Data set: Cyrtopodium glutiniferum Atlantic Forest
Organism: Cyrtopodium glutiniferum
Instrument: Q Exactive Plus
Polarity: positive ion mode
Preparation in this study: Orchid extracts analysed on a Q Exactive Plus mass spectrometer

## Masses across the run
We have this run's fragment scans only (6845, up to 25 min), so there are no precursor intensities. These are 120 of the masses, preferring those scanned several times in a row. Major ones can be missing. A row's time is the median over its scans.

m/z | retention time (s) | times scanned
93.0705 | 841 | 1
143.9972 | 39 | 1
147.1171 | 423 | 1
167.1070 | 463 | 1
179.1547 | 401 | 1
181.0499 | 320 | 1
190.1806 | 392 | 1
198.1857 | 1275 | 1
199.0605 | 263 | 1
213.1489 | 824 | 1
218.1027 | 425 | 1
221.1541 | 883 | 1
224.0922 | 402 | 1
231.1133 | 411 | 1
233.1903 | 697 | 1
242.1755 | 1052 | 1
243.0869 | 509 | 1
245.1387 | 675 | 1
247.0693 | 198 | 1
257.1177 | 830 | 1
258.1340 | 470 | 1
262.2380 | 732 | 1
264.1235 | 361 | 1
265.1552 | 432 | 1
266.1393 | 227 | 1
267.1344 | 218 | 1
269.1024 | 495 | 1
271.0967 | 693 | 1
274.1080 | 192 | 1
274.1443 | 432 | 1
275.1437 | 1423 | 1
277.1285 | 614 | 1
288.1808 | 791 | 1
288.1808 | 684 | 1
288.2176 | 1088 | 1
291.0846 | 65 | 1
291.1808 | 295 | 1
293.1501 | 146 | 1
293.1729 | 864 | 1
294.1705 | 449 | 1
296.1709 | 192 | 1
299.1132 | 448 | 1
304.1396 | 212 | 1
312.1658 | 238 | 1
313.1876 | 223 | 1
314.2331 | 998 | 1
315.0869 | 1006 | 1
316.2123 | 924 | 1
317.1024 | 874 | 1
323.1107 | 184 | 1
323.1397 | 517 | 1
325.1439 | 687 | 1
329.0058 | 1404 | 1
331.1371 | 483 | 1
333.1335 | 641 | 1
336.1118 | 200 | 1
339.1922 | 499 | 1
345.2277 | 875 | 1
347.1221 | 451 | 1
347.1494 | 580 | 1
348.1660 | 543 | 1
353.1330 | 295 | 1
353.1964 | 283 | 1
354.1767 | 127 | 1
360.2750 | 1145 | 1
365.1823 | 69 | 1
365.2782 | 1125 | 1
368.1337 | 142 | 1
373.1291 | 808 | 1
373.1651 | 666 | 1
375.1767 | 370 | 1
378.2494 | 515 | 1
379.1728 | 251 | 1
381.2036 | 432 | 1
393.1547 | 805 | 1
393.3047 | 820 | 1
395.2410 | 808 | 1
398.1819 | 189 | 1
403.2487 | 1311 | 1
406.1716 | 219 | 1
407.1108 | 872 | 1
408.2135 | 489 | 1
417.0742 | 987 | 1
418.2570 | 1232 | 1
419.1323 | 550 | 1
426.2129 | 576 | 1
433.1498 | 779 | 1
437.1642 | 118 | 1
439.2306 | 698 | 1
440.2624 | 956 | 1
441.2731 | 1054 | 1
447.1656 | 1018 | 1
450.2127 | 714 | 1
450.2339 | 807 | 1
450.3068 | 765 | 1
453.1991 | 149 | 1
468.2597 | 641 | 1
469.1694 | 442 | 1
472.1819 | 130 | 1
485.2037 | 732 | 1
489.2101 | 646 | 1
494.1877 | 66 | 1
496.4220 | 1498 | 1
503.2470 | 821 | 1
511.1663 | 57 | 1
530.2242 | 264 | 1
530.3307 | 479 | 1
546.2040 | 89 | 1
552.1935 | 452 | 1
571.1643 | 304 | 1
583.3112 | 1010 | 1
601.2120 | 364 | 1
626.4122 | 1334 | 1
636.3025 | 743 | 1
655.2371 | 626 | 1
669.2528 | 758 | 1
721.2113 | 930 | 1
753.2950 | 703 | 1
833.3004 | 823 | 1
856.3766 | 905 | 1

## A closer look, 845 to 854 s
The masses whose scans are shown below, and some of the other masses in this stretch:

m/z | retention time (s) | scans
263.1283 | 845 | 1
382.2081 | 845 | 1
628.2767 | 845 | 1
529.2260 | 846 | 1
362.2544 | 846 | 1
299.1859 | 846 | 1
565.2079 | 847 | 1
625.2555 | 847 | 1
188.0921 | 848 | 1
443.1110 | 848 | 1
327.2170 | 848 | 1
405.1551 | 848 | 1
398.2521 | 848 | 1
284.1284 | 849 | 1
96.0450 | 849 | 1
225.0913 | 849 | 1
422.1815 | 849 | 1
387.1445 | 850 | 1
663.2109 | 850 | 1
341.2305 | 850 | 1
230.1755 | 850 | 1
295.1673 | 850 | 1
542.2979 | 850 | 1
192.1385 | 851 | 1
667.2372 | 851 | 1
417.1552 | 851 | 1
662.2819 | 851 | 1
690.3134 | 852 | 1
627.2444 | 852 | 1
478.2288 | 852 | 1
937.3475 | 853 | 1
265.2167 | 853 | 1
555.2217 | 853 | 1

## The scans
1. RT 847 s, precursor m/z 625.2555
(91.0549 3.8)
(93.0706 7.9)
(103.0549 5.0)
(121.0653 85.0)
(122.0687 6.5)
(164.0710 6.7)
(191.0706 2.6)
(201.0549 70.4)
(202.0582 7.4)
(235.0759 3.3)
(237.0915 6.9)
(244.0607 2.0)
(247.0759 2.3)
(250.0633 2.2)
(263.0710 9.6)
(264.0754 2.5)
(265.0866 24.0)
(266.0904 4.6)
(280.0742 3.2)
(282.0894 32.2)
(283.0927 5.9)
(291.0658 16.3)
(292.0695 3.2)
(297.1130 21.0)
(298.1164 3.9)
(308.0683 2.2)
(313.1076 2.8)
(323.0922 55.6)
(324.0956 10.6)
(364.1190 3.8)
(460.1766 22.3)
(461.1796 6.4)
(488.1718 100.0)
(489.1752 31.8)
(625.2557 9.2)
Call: [M+H]+ of C36H36N2O8; a weak lead is Cannabisin D, COc1cc(C2c3cc(O)c(OC)cc3C=C(C(=O)NCCc3ccc(O)cc3)C2C(=O)NCCc2ccc(O)cc2)ccc1O or something close to it. Estimated probability 0.51.
Peak assignments: m/z 93.0706 C7H9+; m/z 103.0549 C8H7+; m/z 121.0653 C8H9O+; m/z 164.0710 C9H10NO2+; m/z 201.0549 C12H9O3+; m/z 237.0915 C16H13O2+; m/z 263.0710 C17H11O3+; m/z 265.0866 C17H13O3+; m/z 282.0894 C17H14O4+•; m/z 291.0658 C18H11O4+; m/z 297.1130 C18H17O4+; m/z 323.0922 C19H15O5+; m/z 460.1766 C27H26NO6+ (loss of C9H11NO2); m/z 488.1718 C28H26NO7+ (loss of C8H11NO); m/z 625.2557 C36H37N2O8+ precursor
Ranked candidates for C36H36N2O8 [M+H]+: 0.32 Cannabisin D, COc1cc(C2c3cc(O)c(OC)cc3C=C(C(=O)NCCc3ccc(O)cc3)C2C(=O)NCCc2ccc(O)cc2)ccc1O; 0.08 COc1cc(C2c3cc(O)c(OC)cc3C(=CC(=O)NCCc3ccc(O)cc3)C2C(=O)NCCc2ccc(O)cc2)ccc1O; 0.06 Grossamide or its isomer, COc1cc(C2Oc3c(OC)cc(C=CC(=O)NCCc4ccc(O)cc4)cc3C2C(=O)NCCc2ccc(O)cc2)ccc1O; 0.03 Heliotropamide, COc1cc(C=C2C(=O)N(CCc3ccc(O)cc3)C(c3ccc(O)c(OC)c3)C2C(=O)NCCc2ccc(O)cc2)ccc1O; 0.03 COc1cc(C=C(C(=O)NCCc2ccc(O)cc2)C(=Cc2ccc(O)c(OC)c2)C(=O)NCCc2ccc(O)cc2)ccc1O; 0.48 other

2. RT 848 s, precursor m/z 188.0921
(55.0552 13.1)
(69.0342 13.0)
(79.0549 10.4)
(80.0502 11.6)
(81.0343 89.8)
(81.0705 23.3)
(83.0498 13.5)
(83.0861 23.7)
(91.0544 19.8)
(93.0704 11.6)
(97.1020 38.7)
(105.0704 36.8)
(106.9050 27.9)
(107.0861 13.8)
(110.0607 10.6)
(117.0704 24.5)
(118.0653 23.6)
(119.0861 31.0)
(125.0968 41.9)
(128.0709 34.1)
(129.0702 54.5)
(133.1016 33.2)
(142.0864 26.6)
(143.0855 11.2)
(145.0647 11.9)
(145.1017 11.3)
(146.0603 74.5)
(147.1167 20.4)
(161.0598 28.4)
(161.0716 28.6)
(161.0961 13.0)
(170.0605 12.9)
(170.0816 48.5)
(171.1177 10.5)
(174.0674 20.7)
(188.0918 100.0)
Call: Best ion formula, uncertain: C8H14NO4+.

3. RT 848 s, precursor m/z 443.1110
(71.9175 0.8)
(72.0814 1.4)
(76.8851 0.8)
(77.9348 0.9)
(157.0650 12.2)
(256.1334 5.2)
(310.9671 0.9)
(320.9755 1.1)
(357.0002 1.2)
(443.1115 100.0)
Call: Ion C21H24KO8+, likely [M+K]+ of C21H24O8; structure open. Another ion of the same compound would help confirm this. Estimated probability 0.80.
Peak assignments: m/z 157.0650 C11H9O+; m/z 443.1115 C21H24KO8+ precursor

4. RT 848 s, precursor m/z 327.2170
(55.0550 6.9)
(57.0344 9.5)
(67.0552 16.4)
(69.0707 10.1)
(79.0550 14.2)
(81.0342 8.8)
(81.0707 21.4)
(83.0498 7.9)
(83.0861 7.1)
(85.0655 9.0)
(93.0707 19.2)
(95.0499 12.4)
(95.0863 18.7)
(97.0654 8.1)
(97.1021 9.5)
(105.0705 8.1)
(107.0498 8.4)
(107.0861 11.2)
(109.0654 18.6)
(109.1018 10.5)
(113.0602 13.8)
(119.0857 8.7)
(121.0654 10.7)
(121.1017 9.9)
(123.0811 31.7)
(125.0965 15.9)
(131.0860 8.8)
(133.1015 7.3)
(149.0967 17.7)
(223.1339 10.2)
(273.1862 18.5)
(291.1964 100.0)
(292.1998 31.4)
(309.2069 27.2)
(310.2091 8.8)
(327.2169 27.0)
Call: Ion C18H31O5+, likely [M+H]+ of C18H30O5; structure open. Estimated probability 0.84.
Peak assignments: m/z 55.0550 C4H7+; m/z 57.0344 C3H5O+; m/z 67.0552 C5H7+; m/z 69.0707 C5H9+; m/z 79.0550 C6H7+; m/z 81.0342 C5H5O+; m/z 81.0707 C6H9+; m/z 83.0498 C5H7O+; m/z 83.0861 C6H11+; m/z 85.0655 C5H9O+; m/z 93.0707 C7H9+; m/z 95.0499 C6H7O+; m/z 95.0863 C7H11+; m/z 97.0654 C6H9O+; m/z 97.1021 C7H13+; m/z 105.0705 C8H9+; m/z 107.0498 C7H7O+; m/z 107.0861 C8H11+; m/z 109.0654 C7H9O+; m/z 109.1018 C8H13+; m/z 113.0602 C6H9O2+; m/z 119.0857 C9H11+; m/z 121.0654 C8H9O+; m/z 121.1017 C9H13+; m/z 123.0811 C8H11O+; m/z 125.0965 C8H13O+; m/z 131.0860 C10H11+; m/z 133.1015 C10H13+ (loss of C8H18O5); m/z 149.0967 C10H13O+ (loss of C8H18O4); m/z 223.1339 C13H19O3+ (loss of C5H12O2); m/z 273.1862 C18H25O2+ (loss of 3 H2O); m/z 291.1964 C18H27O3+ (loss of 2 H2O); m/z 309.2069 C18H29O4+ (loss of H2O); m/z 327.2169 C18H31O5+ precursor

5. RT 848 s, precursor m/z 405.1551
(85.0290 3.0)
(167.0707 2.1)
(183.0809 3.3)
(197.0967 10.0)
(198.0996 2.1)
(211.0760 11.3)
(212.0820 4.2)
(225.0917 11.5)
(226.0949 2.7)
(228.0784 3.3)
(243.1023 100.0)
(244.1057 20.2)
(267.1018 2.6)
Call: Elutes with scan 3, and the two masses fit one molecule, C21H24O8, as [M+K]+ there and [M+H]+ here. That would make the ion C21H25O8+.
Peak assignments: m/z 197.0967 C14H13O+; m/z 211.0760 C14H11O2+ (loss of C7H14O6); m/z 225.0917 C15H13O2+ (loss of C6H12O6); m/z 243.1023 C15H15O3+ (loss of C6H10O5)

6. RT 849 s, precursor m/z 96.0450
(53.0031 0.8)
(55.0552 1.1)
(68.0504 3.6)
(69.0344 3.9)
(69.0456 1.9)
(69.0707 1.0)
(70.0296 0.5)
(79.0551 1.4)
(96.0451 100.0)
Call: Best ion formula, uncertain: C5H6NO+. Estimated probability 0.57.
Peak assignments: m/z 53.0031 C3HO+ (loss of C2H5N); m/z 68.0504 C4H6N+ (loss of CO); m/z 69.0344 C4H5O+ (loss of HCN); m/z 70.0296 C3H4NO+ (loss of C2H2); m/z 96.0451 C5H6NO+ precursor

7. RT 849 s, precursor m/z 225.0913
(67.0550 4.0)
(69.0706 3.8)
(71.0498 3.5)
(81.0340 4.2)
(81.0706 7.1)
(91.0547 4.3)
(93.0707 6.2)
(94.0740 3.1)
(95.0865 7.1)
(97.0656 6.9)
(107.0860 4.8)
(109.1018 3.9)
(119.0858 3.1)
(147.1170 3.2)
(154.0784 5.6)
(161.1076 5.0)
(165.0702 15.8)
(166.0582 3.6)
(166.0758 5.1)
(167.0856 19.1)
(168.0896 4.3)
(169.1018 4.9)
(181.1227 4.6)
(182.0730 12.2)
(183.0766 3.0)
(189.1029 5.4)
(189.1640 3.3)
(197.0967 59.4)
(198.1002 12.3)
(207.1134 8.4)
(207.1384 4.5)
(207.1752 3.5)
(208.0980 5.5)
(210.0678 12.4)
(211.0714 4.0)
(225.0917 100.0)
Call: The ion is C15H13O2+. Estimated probability 0.98.
Peak assignments: m/z 67.0550 C5H7+ (loss of C10H6O2); m/z 71.0498 C4H7O+ (loss of C11H6O); m/z 81.0340 C5H5O+ (loss of C10H8O); m/z 91.0547 C7H7+ (loss of C8H6O2); m/z 93.0707 C7H9+ (loss of C8H4O2); m/z 165.0702 C13H9+ (loss of C2H4O2); m/z 167.0856 C13H11+ (loss of C2H2O2); m/z 169.1018 C13H13+ (loss of C2O2); m/z 182.0730 C13H10O+•; m/z 197.0967 C14H13O+ (loss of CO); m/z 210.0678 C14H10O2+•; m/z 225.0917 C15H13O2+ precursor

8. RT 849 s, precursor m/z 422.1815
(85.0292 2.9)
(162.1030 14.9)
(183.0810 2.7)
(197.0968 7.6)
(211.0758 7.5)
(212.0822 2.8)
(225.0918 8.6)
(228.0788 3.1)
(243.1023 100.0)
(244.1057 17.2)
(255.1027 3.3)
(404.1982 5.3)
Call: Elutes with scan 3, and together they fit one molecule, C21H24O8, as [M+K]+ there and [M+NH4]+ here. The ion is then C21H28NO8+.
Peak assignments: m/z 197.0968 C14H13O+; m/z 211.0758 C14H11O2+; m/z 225.0918 C15H13O2+ (loss of C6H15NO6); m/z 243.1023 C15H15O3+ (loss of C6H13NO5)

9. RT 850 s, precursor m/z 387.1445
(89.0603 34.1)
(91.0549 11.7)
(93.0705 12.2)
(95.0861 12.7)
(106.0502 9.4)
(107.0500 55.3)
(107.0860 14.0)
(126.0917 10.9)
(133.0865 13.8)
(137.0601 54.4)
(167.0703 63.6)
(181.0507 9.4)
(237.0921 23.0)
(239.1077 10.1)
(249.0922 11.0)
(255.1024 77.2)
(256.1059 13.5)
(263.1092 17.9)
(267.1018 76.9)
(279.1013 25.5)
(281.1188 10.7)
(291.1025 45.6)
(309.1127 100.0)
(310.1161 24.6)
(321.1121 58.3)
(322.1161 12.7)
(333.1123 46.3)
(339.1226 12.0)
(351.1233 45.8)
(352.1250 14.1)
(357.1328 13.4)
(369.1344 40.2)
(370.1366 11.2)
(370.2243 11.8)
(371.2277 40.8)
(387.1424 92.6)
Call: Mass differences fit H2O to 369.1344, 2 H2O to 351.1233, C5H8O4 to 255.1024. Low-mass fragments fit 133.0865 C6H13O3+, 126.0917 C7H12NO+, 107.0860 C8H11+, 107.0500 C7H7O+, 106.0502 C3H8NO3+, 95.0861 C7H11+, 93.0705 C7H9+, 91.0549 C7H7+, 89.0603 C4H9O2+. No formula scored well. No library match.

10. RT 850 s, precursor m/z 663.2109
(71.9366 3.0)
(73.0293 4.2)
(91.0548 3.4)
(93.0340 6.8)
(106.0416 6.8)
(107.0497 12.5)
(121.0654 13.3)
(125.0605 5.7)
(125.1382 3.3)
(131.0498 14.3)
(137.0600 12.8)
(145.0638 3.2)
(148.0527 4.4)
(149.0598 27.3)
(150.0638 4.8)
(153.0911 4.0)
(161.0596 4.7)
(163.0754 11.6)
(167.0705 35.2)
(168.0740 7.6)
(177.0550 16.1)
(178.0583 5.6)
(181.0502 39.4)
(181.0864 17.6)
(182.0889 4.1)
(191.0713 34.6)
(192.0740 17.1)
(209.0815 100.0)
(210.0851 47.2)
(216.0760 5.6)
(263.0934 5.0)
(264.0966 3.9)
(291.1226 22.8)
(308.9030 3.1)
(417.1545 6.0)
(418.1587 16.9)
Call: Comes out with scan 1, and together they fit one molecule, C36H36N2O8, as [M+H]+ there and [M+K]+ here. So this ion is probably C36H36KN2O8+.
Peak assignments: m/z 73.0293 C3H5O2+; m/z 93.0340 C6H5O+; m/z 107.0497 C7H7O+; m/z 121.0654 C8H9O+; m/z 125.0605 C7H9O2+; m/z 131.0498 C9H7O+; m/z 137.0600 C8H9O2+; m/z 148.0527 C7H11KN+; m/z 149.0598 C9H9O2+; m/z 161.0596 C10H9O2+; m/z 163.0754 C10H11O2+; m/z 167.0705 C9H11O3+; m/z 177.0550 C10H9O3+; m/z 181.0502 C9H9O4+; m/z 181.0864 C10H13O3+; m/z 191.0713 C11H11O3+; m/z 209.0815 C11H13O4+; m/z 263.0934 C14H15O5+; m/z 418.1587 C27H25KNO+

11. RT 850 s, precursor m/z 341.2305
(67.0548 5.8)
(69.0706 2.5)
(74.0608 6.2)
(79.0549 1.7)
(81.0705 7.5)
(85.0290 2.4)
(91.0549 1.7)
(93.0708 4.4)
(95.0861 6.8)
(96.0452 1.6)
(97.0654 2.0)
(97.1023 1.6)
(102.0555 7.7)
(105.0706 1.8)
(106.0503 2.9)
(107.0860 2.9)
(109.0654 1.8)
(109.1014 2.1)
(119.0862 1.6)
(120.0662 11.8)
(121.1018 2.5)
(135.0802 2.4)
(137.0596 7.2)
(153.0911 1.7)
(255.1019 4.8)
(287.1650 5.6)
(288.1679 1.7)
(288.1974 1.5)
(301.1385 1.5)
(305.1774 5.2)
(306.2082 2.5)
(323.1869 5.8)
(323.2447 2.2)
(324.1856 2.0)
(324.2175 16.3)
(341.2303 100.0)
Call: Low-mass fragments fit 121.1018 C9H13+, 120.0662 C4H10NO3+, 119.0862 C9H11+, 109.1014 C8H13+, 109.0654 C7H9O+, 107.0860 C8H11+, 106.0503 C3H8NO3+, 105.0706 C8H9+, 102.0555 C4H8NO2+, 97.0654 C6H9O+, 96.0452 C5H6NO+, 95.0861 C7H11+, 93.0708 C7H9+, 91.0549 C7H7+, 85.0290 C4H5O2+, 81.0705 C6H9+, 79.0549 C6H7+, 74.0608 C3H8NO+, 69.0706 C5H9+, 67.0548 C5H7+. No formula scored well. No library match.

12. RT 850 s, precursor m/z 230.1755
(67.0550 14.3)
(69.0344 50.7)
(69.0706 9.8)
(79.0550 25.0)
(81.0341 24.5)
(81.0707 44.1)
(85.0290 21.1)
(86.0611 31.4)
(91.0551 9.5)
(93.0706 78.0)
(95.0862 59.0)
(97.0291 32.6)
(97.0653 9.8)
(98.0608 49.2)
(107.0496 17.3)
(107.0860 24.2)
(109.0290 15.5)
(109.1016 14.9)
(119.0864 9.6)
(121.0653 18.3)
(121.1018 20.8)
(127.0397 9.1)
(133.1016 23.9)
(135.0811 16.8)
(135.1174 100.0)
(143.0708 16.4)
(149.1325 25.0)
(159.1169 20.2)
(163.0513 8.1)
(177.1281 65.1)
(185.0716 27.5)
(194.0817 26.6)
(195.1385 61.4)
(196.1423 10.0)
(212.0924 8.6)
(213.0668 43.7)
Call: The ion is C12H24NO3+. Estimated probability 1.00.
Peak assignments: m/z 67.0550 C5H7+ (loss of C7H17NO3); m/z 69.0344 C4H5O+ (loss of C8H19NO2); m/z 69.0706 C5H9+ (loss of C7H15NO3); m/z 79.0550 C6H7+; m/z 81.0341 C5H5O+; m/z 81.0707 C6H9+ (loss of C6H15NO3); m/z 85.0290 C4H5O2+ (loss of C8H19NO); m/z 91.0551 C7H7+; m/z 93.0706 C7H9+; m/z 95.0862 C7H11+ (loss of C5H13NO3); m/z 97.0291 C5H5O2+; m/z 97.0653 C6H9O+ (loss of C6H15NO2); m/z 107.0496 C7H7O+; m/z 107.0860 C8H11+; m/z 109.0290 C6H5O2+; m/z 109.1016 C8H13+ (loss of C4H11NO3); m/z 119.0864 C9H11+; m/z 121.0653 C8H9O+; m/z 121.1018 C9H13+; m/z 133.1016 C10H13+; m/z 135.0811 C9H11O+; m/z 135.1174 C10H15+; m/z 143.0708 C7H11O3+ (loss of C5H13N); m/z 149.1325 C11H17+; m/z 159.1169 C12H15+; m/z 177.1281 C12H17O+ (loss of 2 H2O + NH3); m/z 195.1385 C12H19O2+ (loss of H2O + NH3)

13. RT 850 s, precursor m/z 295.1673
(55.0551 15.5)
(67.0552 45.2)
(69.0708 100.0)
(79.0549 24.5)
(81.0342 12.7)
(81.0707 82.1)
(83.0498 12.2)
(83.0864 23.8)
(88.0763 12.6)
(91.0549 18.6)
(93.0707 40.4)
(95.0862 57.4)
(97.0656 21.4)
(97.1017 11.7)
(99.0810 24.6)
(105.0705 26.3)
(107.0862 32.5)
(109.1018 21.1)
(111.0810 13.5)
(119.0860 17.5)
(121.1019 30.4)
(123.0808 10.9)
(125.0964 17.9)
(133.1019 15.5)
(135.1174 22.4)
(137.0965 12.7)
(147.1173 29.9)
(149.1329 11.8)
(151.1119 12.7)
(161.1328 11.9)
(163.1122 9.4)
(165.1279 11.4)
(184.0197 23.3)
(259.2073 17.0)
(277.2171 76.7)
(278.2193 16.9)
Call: Low-mass fragments fit 165.1279 C11H17O+, 163.1122 C11H15O+, 149.1329 C11H17+, 147.1173 C11H15+, 137.0965 C9H13O+, 135.1174 C10H15+, 133.1019 C10H13+, 125.0964 C8H13O+, 123.0808 C8H11O+, 121.1019 C9H13+, 119.0860 C9H11+, 111.0810 C7H11O+, 109.1018 C8H13+, 107.0862 C8H11+, 105.0705 C8H9+, 99.0810 C6H11O+, 97.1017 C7H13+, 97.0656 C6H9O+, 95.0862 C7H11+, 93.0707 C7H9+, 91.0549 C7H7+, 88.0763 C4H10NO+, 83.0864 C6H11+, 83.0498 C5H7O+, 81.0707 C6H9+, 81.0342 C5H5O+, 79.0549 C6H7+, 69.0708 C5H9+. No formula scored well. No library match.

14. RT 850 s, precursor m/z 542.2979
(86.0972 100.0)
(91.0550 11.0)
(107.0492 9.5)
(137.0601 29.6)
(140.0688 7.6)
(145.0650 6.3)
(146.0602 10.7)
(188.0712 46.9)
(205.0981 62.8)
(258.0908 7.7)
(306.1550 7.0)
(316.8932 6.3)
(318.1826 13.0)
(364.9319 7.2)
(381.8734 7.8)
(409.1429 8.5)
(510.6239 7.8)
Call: Ion C28H40N5O6+, likely [M+H]+ of C28H39N5O6; structure open. Estimated probability 0.92. Likely class: Polypeptides. A better scan would help confirm this.
Peak assignments: m/z 86.0972 C5H12N+; m/z 91.0550 C7H7+; m/z 107.0492 C7H7O+; m/z 137.0601 C8H9O2+; m/z 145.0650 C10H9O+; m/z 146.0602 C9H8NO+; m/z 188.0712 C11H10NO2+; m/z 205.0981 C11H13N2O2+; m/z 318.1826 C17H24N3O3+

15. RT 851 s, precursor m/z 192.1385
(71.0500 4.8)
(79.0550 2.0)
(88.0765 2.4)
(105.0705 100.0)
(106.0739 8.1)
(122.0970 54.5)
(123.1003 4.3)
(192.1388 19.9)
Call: Ion C12H18NO+, likely [M+H]+ of C12H17NO; structure open. Estimated probability 0.95.
Peak assignments: m/z 71.0500 C4H7O+ (loss of C8H11N); m/z 105.0705 C8H9+ (loss of C4H9NO); m/z 122.0970 C8H12N+ (loss of C4H6O); m/z 192.1388 C12H18NO+ precursor

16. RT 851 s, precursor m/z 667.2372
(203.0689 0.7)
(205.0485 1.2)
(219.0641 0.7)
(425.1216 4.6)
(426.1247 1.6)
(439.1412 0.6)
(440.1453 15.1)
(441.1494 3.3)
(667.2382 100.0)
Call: [M+Na]+ of C33H40O13; a weak lead is COc1cc(C(O)C(CO)Oc2c(OC)cc(C3OCC4C(c5cc(OC)c(O)c(OC)c5)OCC34)cc2OC)cc(OC)c1O or something close to it. Estimated probability 0.52. Likely class: Furanoid lignans.
Peak assignments: m/z 203.0689 C10H12NaO3+; m/z 205.0485 C9H10NaO4+; m/z 219.0641 C10H12NaO4+; m/z 425.1216 C21H22NaO8+; m/z 439.1412 C24H23O8+; m/z 440.1453 C22H25NaO8+•; m/z 667.2382 C33H40NaO13+ precursor
Ranked candidates for C33H40O13 [M+Na]+: 0.19 COc1cc(C(O)C(CO)Oc2c(OC)cc(C3OCC4C(c5cc(OC)c(O)c(OC)c5)OCC34)cc2OC)cc(OC)c1O; 0.13 COc1cc(C2OCC3C(c4cc(OC)c(OC(CO)C(O)c5ccc(OC)c(O)c5OC)c(OC)c4)OCC23)cc(OC)c1O; 0.68 other

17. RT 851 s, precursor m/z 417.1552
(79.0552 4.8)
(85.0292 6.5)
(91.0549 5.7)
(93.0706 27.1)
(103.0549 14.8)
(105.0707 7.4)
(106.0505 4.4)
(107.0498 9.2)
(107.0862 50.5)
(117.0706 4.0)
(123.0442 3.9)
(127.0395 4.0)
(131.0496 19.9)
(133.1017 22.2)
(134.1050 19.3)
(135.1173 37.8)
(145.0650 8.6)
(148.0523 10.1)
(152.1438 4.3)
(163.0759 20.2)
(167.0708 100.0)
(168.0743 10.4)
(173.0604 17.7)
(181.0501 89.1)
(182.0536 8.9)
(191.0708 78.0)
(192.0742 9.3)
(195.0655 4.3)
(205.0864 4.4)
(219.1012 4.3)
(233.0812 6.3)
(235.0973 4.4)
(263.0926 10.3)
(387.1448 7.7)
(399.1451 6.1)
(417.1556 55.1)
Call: The ion is C22H25O8+. Estimated probability 0.93.
Peak assignments: m/z 79.0552 C6H7+; m/z 85.0292 C4H5O2+; m/z 91.0549 C7H7+; m/z 93.0706 C7H9+; m/z 103.0549 C8H7+; m/z 105.0707 C8H9+; m/z 107.0498 C7H7O+; m/z 107.0862 C8H11+; m/z 127.0395 C6H7O3+; m/z 131.0496 C9H7O+; m/z 133.1017 C10H13+; m/z 135.1173 C10H15+; m/z 145.0650 C10H9O+; m/z 148.0523 C9H8O2+•; m/z 163.0759 C10H11O2+; m/z 167.0708 C9H11O3+; m/z 173.0604 C11H9O2+; m/z 181.0501 C9H9O4+; m/z 191.0708 C11H11O3+; m/z 195.0655 C10H11O4+; m/z 205.0864 C12H13O3+; m/z 233.0812 C13H13O4+ (loss of C9H12O4); m/z 235.0973 C13H15O4+ (loss of C9H10O4); m/z 263.0926 C14H15O5+ (loss of C8H10O3); m/z 387.1448 C21H23O7+ (loss of CH2O); m/z 399.1451 C22H23O7+ (loss of H2O); m/z 417.1556 C22H25O8+ precursor

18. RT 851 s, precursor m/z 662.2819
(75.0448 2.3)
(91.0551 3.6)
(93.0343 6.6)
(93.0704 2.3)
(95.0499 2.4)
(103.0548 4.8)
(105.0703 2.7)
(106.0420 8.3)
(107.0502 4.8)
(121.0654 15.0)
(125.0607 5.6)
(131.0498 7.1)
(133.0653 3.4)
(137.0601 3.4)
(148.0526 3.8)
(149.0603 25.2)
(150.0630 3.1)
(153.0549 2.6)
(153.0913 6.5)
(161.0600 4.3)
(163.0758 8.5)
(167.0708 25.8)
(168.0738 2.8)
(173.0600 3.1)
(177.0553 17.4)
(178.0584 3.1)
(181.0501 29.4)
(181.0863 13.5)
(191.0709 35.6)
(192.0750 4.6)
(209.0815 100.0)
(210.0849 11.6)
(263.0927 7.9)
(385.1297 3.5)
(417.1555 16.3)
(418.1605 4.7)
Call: Appears at about the same time as scan 16, and together they fit one molecule, C33H40O13, as [M+Na]+ there and [M+NH4]+ here. That would make the ion C33H44NO13+.
Peak assignments: m/z 93.0343 C6H5O+; m/z 103.0548 C8H7+; m/z 107.0502 C7H7O+; m/z 121.0654 C8H9O+; m/z 125.0607 C7H9O2+; m/z 131.0498 C9H7O+; m/z 149.0603 C9H9O2+; m/z 153.0913 C9H13O2+; m/z 161.0600 C10H9O2+; m/z 163.0758 C10H11O2+; m/z 167.0708 C9H11O3+; m/z 177.0553 C10H9O3+; m/z 181.0501 C9H9O4+; m/z 181.0863 C10H13O3+; m/z 191.0709 C11H11O3+; m/z 209.0815 C11H13O4+; m/z 263.0927 C14H15O5+; m/z 417.1555 C22H25O8+

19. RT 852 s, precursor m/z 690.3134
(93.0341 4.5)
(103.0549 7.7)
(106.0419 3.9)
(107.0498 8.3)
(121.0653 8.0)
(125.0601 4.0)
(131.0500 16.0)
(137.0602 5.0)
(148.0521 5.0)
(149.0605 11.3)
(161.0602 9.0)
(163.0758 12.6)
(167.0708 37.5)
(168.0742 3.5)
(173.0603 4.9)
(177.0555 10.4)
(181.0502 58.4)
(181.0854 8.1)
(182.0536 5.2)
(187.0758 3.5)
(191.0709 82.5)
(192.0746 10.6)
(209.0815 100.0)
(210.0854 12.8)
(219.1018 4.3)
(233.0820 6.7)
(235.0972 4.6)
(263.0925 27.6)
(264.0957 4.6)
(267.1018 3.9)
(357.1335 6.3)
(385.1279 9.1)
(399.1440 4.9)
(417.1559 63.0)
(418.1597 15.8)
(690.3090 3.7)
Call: Ion C35H48NO13+, likely [M+NH4]+ of C35H44O13; structure open. Estimated probability 0.99.
Peak assignments: m/z 93.0341 C6H5O+; m/z 103.0549 C8H7+; m/z 107.0498 C7H7O+; m/z 121.0653 C8H9O+; m/z 125.0601 C7H9O2+; m/z 131.0500 C9H7O+; m/z 137.0602 C8H9O2+; m/z 149.0605 C9H9O2+; m/z 161.0602 C10H9O2+; m/z 163.0758 C10H11O2+; m/z 167.0708 C9H11O3+; m/z 173.0603 C11H9O2+; m/z 177.0555 C10H9O3+; m/z 181.0502 C9H9O4+; m/z 191.0709 C11H11O3+; m/z 209.0815 C11H13O4+; m/z 219.1018 C13H15O3+; m/z 233.0820 C13H13O4+; m/z 235.0972 C13H15O4+; m/z 263.0925 C14H15O5+; m/z 417.1559 C22H25O8+; m/z 690.3090 C35H48NO13+ precursor

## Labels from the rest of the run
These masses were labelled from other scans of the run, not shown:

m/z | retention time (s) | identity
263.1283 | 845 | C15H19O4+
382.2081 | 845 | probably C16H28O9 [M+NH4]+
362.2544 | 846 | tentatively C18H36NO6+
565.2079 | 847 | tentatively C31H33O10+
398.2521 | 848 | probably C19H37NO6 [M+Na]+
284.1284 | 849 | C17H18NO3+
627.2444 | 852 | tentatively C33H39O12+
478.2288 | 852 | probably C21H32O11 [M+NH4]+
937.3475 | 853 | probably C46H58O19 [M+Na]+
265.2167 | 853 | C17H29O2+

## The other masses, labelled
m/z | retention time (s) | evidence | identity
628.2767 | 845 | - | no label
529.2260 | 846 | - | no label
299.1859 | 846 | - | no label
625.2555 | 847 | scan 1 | tentatively Cannabisin D or an isomer, C36H36N2O8 [M+H]+
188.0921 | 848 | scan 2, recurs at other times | tentatively C8H14NO4+ (perhaps background, or a peak's tail)
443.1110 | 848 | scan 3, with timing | probably [M+K]+ of the molecule that gives 405.1551 (C21H24O8)
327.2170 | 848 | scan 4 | probably C18H30O5 [M+H]+
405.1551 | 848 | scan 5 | probably C21H24O8 [M+H]+
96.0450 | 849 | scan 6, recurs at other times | tentatively C5H6NO+ (perhaps background, or a peak's tail)
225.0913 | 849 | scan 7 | C15H13O2+
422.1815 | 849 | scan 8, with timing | probably [M+NH4]+ of the molecule that gives 405.1551 (C21H24O8)
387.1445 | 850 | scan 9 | no label
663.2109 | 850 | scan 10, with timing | probably [M+K]+ of the molecule that gives 625.2555 (tentatively Cannabisin D or an isomer)
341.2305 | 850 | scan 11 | no label
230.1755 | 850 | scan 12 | C12H24NO3+
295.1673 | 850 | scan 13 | no label
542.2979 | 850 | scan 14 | probably C28H39N5O6 [M+H]+
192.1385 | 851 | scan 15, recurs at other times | probably C12H17NO [M+H]+ (perhaps background, or a peak's tail)
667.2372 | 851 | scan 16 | tentatively COc1cc(C(O)C(CO)Oc2c(OC)cc(C3OCC4C(c5cc(OC)c(O)c(OC)c5)OCC34)cc2OC)cc(OC)c1O or an isomer, C33H40O13 [M+Na]+
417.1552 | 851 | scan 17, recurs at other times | C22H25O8+ (perhaps background, or a peak's tail)
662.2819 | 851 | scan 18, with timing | probably [M+NH4]+ of the molecule that gives 667.2372 (C33H40O13)
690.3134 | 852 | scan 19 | probably C35H44O13 [M+NH4]+
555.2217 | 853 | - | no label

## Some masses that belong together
- At 847 s, 2 masses probably come from one molecule, tentatively Cannabisin D or an isomer (C36H36N2O8): 625.2555 [M+H]+ and 663.2109 [M+K]+.
- At 848 s, 3 masses probably come from one molecule, C21H24O8: 405.1551 [M+H]+, 422.1815 [M+NH4]+ and 443.1110 [M+K]+.
- At 851 s, 2 masses probably come from one molecule, tentatively COc1cc(C(O)C(CO)Oc2c(OC)cc(C3OCC4C(c5cc(OC)c(O)c(OC)c5)OCC34)cc2OC)cc(OC)c1O or an isomer (C33H40O13): 667.2372 [M+Na]+ and 662.2819 [M+NH4]+.